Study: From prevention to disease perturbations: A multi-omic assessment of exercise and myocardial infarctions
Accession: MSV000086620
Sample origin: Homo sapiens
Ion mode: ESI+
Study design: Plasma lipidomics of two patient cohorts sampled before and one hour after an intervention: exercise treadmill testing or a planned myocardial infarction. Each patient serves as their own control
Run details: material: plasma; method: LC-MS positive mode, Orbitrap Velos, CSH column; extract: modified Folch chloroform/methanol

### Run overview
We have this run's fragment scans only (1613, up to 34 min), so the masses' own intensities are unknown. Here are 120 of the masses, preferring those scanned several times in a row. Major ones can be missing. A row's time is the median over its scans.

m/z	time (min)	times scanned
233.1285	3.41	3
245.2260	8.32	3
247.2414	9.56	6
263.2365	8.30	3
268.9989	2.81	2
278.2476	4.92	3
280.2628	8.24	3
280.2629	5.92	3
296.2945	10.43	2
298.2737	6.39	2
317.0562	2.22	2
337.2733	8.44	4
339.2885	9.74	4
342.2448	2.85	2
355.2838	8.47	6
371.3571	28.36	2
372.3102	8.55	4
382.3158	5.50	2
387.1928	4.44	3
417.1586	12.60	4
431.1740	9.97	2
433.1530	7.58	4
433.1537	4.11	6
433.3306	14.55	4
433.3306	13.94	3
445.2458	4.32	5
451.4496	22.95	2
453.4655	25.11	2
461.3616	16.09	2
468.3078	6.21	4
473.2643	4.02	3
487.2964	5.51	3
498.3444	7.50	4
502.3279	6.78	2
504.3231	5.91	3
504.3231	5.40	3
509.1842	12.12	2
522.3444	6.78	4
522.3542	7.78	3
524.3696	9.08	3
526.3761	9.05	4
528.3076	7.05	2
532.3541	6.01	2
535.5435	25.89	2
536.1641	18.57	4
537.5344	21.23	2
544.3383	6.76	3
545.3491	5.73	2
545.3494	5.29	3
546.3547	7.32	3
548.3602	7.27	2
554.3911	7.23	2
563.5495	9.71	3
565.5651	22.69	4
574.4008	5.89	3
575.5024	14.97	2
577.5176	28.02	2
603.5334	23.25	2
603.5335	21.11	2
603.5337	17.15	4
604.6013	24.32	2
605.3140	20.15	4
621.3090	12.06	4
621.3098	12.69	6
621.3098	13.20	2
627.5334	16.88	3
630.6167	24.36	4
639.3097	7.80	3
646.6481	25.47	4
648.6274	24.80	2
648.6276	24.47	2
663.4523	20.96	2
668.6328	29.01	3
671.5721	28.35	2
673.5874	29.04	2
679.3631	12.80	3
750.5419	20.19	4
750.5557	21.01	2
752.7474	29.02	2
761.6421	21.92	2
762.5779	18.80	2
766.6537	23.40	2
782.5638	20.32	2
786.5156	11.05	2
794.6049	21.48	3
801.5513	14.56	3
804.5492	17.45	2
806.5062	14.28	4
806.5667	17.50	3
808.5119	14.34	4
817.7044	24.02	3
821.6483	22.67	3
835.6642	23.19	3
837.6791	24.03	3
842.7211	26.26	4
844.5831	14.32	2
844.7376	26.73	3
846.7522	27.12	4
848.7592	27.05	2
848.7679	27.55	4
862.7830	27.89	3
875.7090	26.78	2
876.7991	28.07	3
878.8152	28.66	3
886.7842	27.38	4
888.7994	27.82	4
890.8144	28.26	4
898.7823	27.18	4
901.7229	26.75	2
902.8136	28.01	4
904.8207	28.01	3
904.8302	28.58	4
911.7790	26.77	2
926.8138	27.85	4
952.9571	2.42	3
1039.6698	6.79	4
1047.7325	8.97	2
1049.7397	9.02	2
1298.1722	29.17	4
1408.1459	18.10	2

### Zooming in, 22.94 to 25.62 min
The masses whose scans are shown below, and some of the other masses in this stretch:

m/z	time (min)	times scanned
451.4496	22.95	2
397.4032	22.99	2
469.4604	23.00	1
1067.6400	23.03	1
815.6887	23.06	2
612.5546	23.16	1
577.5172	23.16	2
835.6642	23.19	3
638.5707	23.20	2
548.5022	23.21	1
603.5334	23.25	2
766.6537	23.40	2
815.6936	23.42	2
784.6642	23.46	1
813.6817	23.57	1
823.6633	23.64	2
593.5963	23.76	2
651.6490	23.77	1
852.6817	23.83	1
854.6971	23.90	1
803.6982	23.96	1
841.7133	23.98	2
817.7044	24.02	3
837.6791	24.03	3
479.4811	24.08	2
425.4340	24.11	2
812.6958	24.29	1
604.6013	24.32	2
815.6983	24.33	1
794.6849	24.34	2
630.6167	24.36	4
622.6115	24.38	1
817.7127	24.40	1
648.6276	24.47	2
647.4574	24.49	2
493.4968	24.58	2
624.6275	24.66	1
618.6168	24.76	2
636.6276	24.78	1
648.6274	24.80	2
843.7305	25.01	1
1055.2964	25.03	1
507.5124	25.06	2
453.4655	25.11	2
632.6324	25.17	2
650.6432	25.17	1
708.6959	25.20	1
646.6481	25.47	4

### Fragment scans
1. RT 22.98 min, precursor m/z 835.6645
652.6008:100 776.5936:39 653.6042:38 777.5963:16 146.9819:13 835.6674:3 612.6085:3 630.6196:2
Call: Ion C47H93N2NaO6P+, likely [M+Na]+ of C47H93N2O6P; structure open. Class: Sphingolipids.
Assigned peaks: 146.9819 C2H5NaO4P+; 776.5936 C44H84NNaO6P+ loss of C3H9N; 835.6674 C47H93N2NaO6P+ (precursor)

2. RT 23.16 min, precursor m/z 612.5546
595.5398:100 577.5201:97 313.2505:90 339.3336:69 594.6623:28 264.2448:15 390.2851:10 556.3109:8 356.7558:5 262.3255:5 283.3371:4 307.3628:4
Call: Tentative composition C37H74NO5+.

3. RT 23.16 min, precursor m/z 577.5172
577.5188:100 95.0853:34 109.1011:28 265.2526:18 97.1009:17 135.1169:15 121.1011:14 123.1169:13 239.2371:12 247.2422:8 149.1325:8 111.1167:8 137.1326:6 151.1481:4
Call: Composition C37H69O4+; not identified further. Class: Glycerolipids.
Assigned peaks: 95.0853 C7H11+; 97.1009 C7H13+; 109.1011 C8H13+; 111.1167 C8H15+; 121.1011 C9H13+; 123.1169 C9H15+; 135.1169 C10H15+; 137.1326 C10H17+; 149.1325 C11H17+; 151.1481 C11H19+; 239.2371 C16H31O+; 247.2422 C18H31+; 265.2526 C18H33O+; 577.5188 C37H69O4+ (precursor)

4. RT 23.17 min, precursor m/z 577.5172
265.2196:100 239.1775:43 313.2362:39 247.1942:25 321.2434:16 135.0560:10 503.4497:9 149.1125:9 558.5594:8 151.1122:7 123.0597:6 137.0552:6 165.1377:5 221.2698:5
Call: Composition C37H69O4+; not identified further. This scan alone may not settle the call.

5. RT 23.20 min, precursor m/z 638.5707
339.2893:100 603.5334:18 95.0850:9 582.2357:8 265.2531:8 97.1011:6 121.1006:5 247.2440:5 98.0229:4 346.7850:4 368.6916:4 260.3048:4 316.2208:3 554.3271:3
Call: Fragments are those of a diacylglycerol. Mass fits DG 18:1_18:1, C39H72O5, as [M+NH4]+.
Assigned peaks: 95.0850 C7H11+; 97.1011 C7H13+; 121.1006 C9H13+; 265.2531 C18H33O+; 339.2893 C21H39O3+; 603.5334 C39H71O4+ loss of H2O + NH3

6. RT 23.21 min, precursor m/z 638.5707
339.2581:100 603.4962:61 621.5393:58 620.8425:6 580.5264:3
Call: Tentative composition C39H76NO5+. This scan alone may not settle the call.

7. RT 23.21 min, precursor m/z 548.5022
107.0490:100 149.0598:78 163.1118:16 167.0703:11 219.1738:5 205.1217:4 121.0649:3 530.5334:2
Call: Likely Irganox 1076, CCCCCCCCCCCCCCCCCCOC(=O)CCc1cc(C(C)(C)C)c(O)c(C(C)(C)C)c1 or a close isomer (C35H62O3, [M+NH4]+). Class: Fatty Acyls.
Assigned peaks: 107.0490 C7H7O+; 149.0598 C9H9O2+; 163.1118 C11H15O+; 167.0703 C9H11O3+; 205.1217 C13H17O2+; 219.1738 C15H23O+

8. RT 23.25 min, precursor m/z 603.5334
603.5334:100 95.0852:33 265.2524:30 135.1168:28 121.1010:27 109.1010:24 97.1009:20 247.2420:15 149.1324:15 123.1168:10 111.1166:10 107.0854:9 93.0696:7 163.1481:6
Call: Composition C39H71O4+; not identified further. Class: Glycerolipids.
Assigned peaks: 93.0696 C7H9+; 95.0852 C7H11+; 97.1009 C7H13+; 107.0854 C8H11+; 109.1010 C8H13+; 111.1166 C8H15+; 121.1010 C9H13+; 123.1168 C9H15+; 135.1168 C10H15+; 149.1324 C11H17+; 163.1481 C12H19+; 247.2420 C18H31+; 265.2524 C18H33O+; 603.5334 C39H71O4+ (precursor)

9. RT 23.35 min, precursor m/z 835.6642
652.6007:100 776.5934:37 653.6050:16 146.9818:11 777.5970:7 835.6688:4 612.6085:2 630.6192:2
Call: Lipid SM 42:2;O2 (C47H93N2O6P, [M+Na]+); chains and positions are not fixed.
Assigned peaks: 146.9818 C2H5NaO4P+; 776.5934 C44H84NNaO6P+ loss of C3H9N; 835.6688 C47H93N2NaO6P+ (precursor)

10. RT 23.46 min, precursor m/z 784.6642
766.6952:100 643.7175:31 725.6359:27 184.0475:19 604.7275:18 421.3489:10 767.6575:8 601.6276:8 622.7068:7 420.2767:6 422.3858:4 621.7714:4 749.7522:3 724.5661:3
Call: Tentative composition C46H90NO8+. This scan alone may not settle the call. Much of the strong signal is not assigned to this ion.

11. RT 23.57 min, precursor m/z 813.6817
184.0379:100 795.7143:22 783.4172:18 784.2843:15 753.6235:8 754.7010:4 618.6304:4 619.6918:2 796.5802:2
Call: Tentative composition C47H94N2O6P+. This scan alone may not settle the call.

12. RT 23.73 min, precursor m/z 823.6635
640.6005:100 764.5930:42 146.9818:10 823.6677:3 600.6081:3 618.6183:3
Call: Ion C46H93N2NaO6P+, likely [M+Na]+ of C46H93N2O6P; structure open. Class: Sphingolipids.
Assigned peaks: 146.9818 C2H5NaO4P+; 764.5930 C43H84NNaO6P+ loss of C3H9N; 823.6677 C46H93N2NaO6P+ (precursor)

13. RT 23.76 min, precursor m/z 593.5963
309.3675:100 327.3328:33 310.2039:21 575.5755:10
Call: Tentative composition C38H77N2O2+. This scan alone may not settle the call. Much of the strong signal is not assigned to this ion.

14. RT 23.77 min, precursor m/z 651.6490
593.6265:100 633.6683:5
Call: Likely inorganic or metal-containing ion.

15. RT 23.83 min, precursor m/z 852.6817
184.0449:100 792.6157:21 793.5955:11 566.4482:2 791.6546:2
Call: Tentative composition C50H95NO7P+. This scan alone may not settle the call.

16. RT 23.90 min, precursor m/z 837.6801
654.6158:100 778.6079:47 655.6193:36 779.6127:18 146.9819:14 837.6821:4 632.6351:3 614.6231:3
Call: Ion C47H95N2NaO6P+, likely [M+Na]+ of C47H95N2O6P; structure open. Class: Sphingolipids.
Assigned peaks: 146.9819 C2H5NaO4P+; 778.6079 C44H86NNaO6P+ loss of C3H9N; 837.6821 C47H95N2NaO6P+ (precursor)

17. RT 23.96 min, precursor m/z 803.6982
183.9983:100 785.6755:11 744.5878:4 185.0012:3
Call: Composition C46H96N2O6P+; not identified further. This scan alone may not settle the call. Much of the strong signal is not assigned to this ion.

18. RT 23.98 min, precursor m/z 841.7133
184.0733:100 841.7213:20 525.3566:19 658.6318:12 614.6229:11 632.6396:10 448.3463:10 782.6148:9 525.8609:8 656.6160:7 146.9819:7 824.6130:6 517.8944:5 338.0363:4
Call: Lipid SM 44:2;O2 (C49H97N2O6P, [M+H]+); chains and positions are not fixed.
Assigned peaks: 184.0733 C5H15NO4P+; 614.6229 C42H80NO+; 841.7213 C49H98N2O6P+ (precursor)

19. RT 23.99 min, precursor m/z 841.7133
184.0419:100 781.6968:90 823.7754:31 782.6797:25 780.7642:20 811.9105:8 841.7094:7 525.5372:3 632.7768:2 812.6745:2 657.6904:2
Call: Composition C49H98N2O6P+; not identified further. This scan alone may not settle the call.

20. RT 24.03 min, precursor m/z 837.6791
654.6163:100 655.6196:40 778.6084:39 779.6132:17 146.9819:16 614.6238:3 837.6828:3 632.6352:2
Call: Ion C47H95N2NaO6P+, likely [M+Na]+ of C47H95N2O6P; structure open. Class: Sphingolipids.
Assigned peaks: 146.9819 C2H5NaO4P+; 778.6084 C44H86NNaO6P+ loss of C3H9N; 837.6828 C47H95N2NaO6P+ (precursor)

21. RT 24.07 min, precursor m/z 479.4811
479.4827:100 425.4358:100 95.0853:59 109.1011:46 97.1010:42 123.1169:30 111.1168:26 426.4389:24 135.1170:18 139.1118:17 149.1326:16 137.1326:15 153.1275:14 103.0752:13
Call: Tentative composition C32H63O2+.
Assigned peaks: 95.0853 C7H11+; 97.1010 C7H13+; 103.0752 C5H11O2+; 109.1011 C8H13+; 111.1168 C8H15+; 123.1169 C9H15+; 135.1170 C10H15+; 137.1326 C10H17+; 139.1118 C9H15O+; 149.1326 C11H17+; 153.1275 C10H17O+; 425.4358 C28H57O2+ loss of C4H6; 479.4827 C32H63O2+ (precursor)

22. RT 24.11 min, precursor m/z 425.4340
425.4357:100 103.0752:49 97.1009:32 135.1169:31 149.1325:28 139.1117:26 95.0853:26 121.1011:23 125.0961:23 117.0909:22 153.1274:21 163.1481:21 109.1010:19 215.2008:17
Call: Composition C28H57O2+; not identified further.
Assigned peaks: 95.0853 C7H11+; 97.1009 C7H13+; 103.0752 C5H11O2+; 109.1010 C8H13+; 117.0909 C6H13O2+; 121.1011 C9H13+; 125.0961 C8H13O+; 135.1169 C10H15+; 139.1117 C9H15O+; 149.1325 C11H17+; 153.1274 C10H17O+; 163.1481 C12H19+; 215.2008 C13H27O2+; 425.4357 C28H57O2+ (precursor)

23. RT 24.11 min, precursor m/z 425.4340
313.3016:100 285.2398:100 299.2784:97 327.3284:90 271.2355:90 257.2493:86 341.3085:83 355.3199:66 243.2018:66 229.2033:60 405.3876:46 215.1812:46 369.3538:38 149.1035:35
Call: Tentative composition C28H57O2+. Much of the strong signal is not assigned to this ion.

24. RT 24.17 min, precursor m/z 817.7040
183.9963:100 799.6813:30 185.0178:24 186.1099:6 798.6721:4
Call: Tentative composition C47H96N2O6P+. The selected precursor is its M+2 isotope peak.

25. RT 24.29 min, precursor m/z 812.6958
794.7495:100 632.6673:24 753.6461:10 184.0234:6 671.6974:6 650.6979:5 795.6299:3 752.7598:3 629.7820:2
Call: Tentative composition C48H94NO8+. Much of the strong signal is not assigned to this ion.

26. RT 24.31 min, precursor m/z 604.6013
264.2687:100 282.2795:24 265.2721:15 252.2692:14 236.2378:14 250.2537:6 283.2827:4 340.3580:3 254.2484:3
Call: [M+H-H2O]+ of Cer 18:1;O2/22:0, C40H79NO3 (rule-based lipid annotation).
Assigned peaks: 236.2378 C16H30N+; 250.2537 C17H32N+; 252.2692 C17H34N+; 264.2687 C18H34N+; 282.2795 C18H36NO+

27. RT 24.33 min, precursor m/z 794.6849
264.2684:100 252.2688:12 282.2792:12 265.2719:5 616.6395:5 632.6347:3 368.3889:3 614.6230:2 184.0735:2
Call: Ion C48H92NO7+, likely [M+H-H2O]+ of C48H93NO8; structure open. Class: Sphingolipids.
Assigned peaks: 252.2688 C17H34N+; 264.2684 C18H34N+; 282.2792 C18H36NO+; 616.6395 C42H82NO+

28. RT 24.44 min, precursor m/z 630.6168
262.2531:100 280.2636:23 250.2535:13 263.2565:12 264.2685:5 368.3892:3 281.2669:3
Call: Composition C42H80NO2+; not identified further.
Assigned peaks: 250.2535 C17H32N+; 262.2531 C18H32N+; 264.2685 C18H34N+; 280.2636 C18H34NO+

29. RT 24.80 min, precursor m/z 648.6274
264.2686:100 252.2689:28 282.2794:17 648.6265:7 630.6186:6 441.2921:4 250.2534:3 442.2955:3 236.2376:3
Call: ceramide; Cer 18:1;O2/24:1; C42H81NO3; [M+H]+.
Assigned peaks: 252.2689 C17H34N+; 264.2686 C18H34N+; 282.2794 C18H36NO+; 630.6186 C42H80NO2+ loss of H2O; 648.6265 C42H82NO3+ (precursor)

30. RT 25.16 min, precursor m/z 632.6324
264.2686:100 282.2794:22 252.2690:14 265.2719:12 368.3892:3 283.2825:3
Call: Lipid: Cer 18:1;O2/24:0 (C42H83NO3, [M+H-H2O]+).
Assigned peaks: 252.2690 C17H34N+; 264.2686 C18H34N+; 282.2794 C18H36NO+

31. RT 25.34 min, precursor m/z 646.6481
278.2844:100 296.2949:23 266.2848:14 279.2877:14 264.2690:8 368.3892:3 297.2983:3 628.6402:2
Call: Composition C43H84NO2+; not identified further. Class: Sphingolipids.
Assigned peaks: 264.2690 C18H34N+; 266.2848 C18H36N+; 278.2844 C19H36N+; 296.2949 C19H38NO+

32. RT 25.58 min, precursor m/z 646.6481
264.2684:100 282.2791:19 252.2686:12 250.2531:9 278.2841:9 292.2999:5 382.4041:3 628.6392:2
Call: Cer 18:1;O2/25:0, C43H85NO3, [M+H-H2O]+; ceramide by its class-specific fragments.
Assigned peaks: 250.2531 C17H32N+; 252.2686 C17H34N+; 264.2684 C18H34N+; 278.2841 C19H36N+; 282.2791 C18H36NO+; 292.2999 C20H38N+

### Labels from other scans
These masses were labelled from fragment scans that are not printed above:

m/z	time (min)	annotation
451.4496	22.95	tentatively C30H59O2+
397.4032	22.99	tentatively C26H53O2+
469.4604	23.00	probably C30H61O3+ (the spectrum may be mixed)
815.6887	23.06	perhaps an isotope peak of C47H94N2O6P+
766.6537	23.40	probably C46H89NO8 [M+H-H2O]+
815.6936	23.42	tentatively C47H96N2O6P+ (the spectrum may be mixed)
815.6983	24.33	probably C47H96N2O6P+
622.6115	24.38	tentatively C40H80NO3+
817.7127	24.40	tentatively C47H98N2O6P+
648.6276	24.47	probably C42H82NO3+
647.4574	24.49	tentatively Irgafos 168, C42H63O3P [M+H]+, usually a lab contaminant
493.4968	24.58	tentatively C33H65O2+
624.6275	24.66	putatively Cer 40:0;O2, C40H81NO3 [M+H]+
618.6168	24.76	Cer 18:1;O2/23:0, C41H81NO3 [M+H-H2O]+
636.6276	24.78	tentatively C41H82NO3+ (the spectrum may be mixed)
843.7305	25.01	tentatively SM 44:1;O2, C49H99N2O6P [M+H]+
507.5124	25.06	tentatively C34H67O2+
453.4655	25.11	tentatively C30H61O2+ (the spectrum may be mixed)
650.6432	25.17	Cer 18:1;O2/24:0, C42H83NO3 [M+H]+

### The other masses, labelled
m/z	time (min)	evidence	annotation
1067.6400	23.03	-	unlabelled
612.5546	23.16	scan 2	tentatively C37H74NO5+
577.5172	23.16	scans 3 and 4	C37H69O4+
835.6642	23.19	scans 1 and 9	SM 42:2;O2, C47H93N2O6P [M+Na]+
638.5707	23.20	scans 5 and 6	DG 18:1_18:1, C39H72O5 [M+NH4]+
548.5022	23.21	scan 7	likely Irganox 1076 or an isomer, C35H62O3 [M+NH4]+, usually a lab contaminant
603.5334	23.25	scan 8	C39H71O4+
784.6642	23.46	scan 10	tentatively C46H90NO8+ (the spectrum may be mixed)
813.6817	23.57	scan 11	tentatively C47H94N2O6P+
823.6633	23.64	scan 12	probably C46H93N2O6P [M+Na]+
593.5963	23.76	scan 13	tentatively C38H77N2O2+ (the spectrum may be mixed)
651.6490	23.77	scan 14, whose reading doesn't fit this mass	unlabelled
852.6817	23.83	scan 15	tentatively C50H95NO7P+
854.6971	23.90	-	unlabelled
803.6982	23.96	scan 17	probably C46H96N2O6P+ (the spectrum may be mixed)
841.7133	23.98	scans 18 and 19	SM 44:2;O2, C49H97N2O6P [M+H]+
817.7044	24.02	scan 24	perhaps an isotope peak of C47H96N2O6P+
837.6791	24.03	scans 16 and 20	probably C47H95N2O6P [M+Na]+
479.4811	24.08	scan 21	tentatively C32H63O2+
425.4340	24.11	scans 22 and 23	C28H57O2+
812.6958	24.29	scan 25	tentatively C48H94NO8+ (the spectrum may be mixed)
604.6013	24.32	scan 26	Cer 18:1;O2/22:0, C40H79NO3 [M+H-H2O]+
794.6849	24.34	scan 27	probably C48H93NO8 [M+H-H2O]+
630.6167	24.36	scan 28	C42H80NO2+
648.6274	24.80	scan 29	Cer 18:1;O2/24:1, C42H81NO3 [M+H]+
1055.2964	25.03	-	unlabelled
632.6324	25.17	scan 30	Cer 18:1;O2/24:0, C42H83NO3 [M+H-H2O]+
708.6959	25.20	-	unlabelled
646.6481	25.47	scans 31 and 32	Cer 18:1;O2/25:0, C43H85NO3 [M+H-H2O]+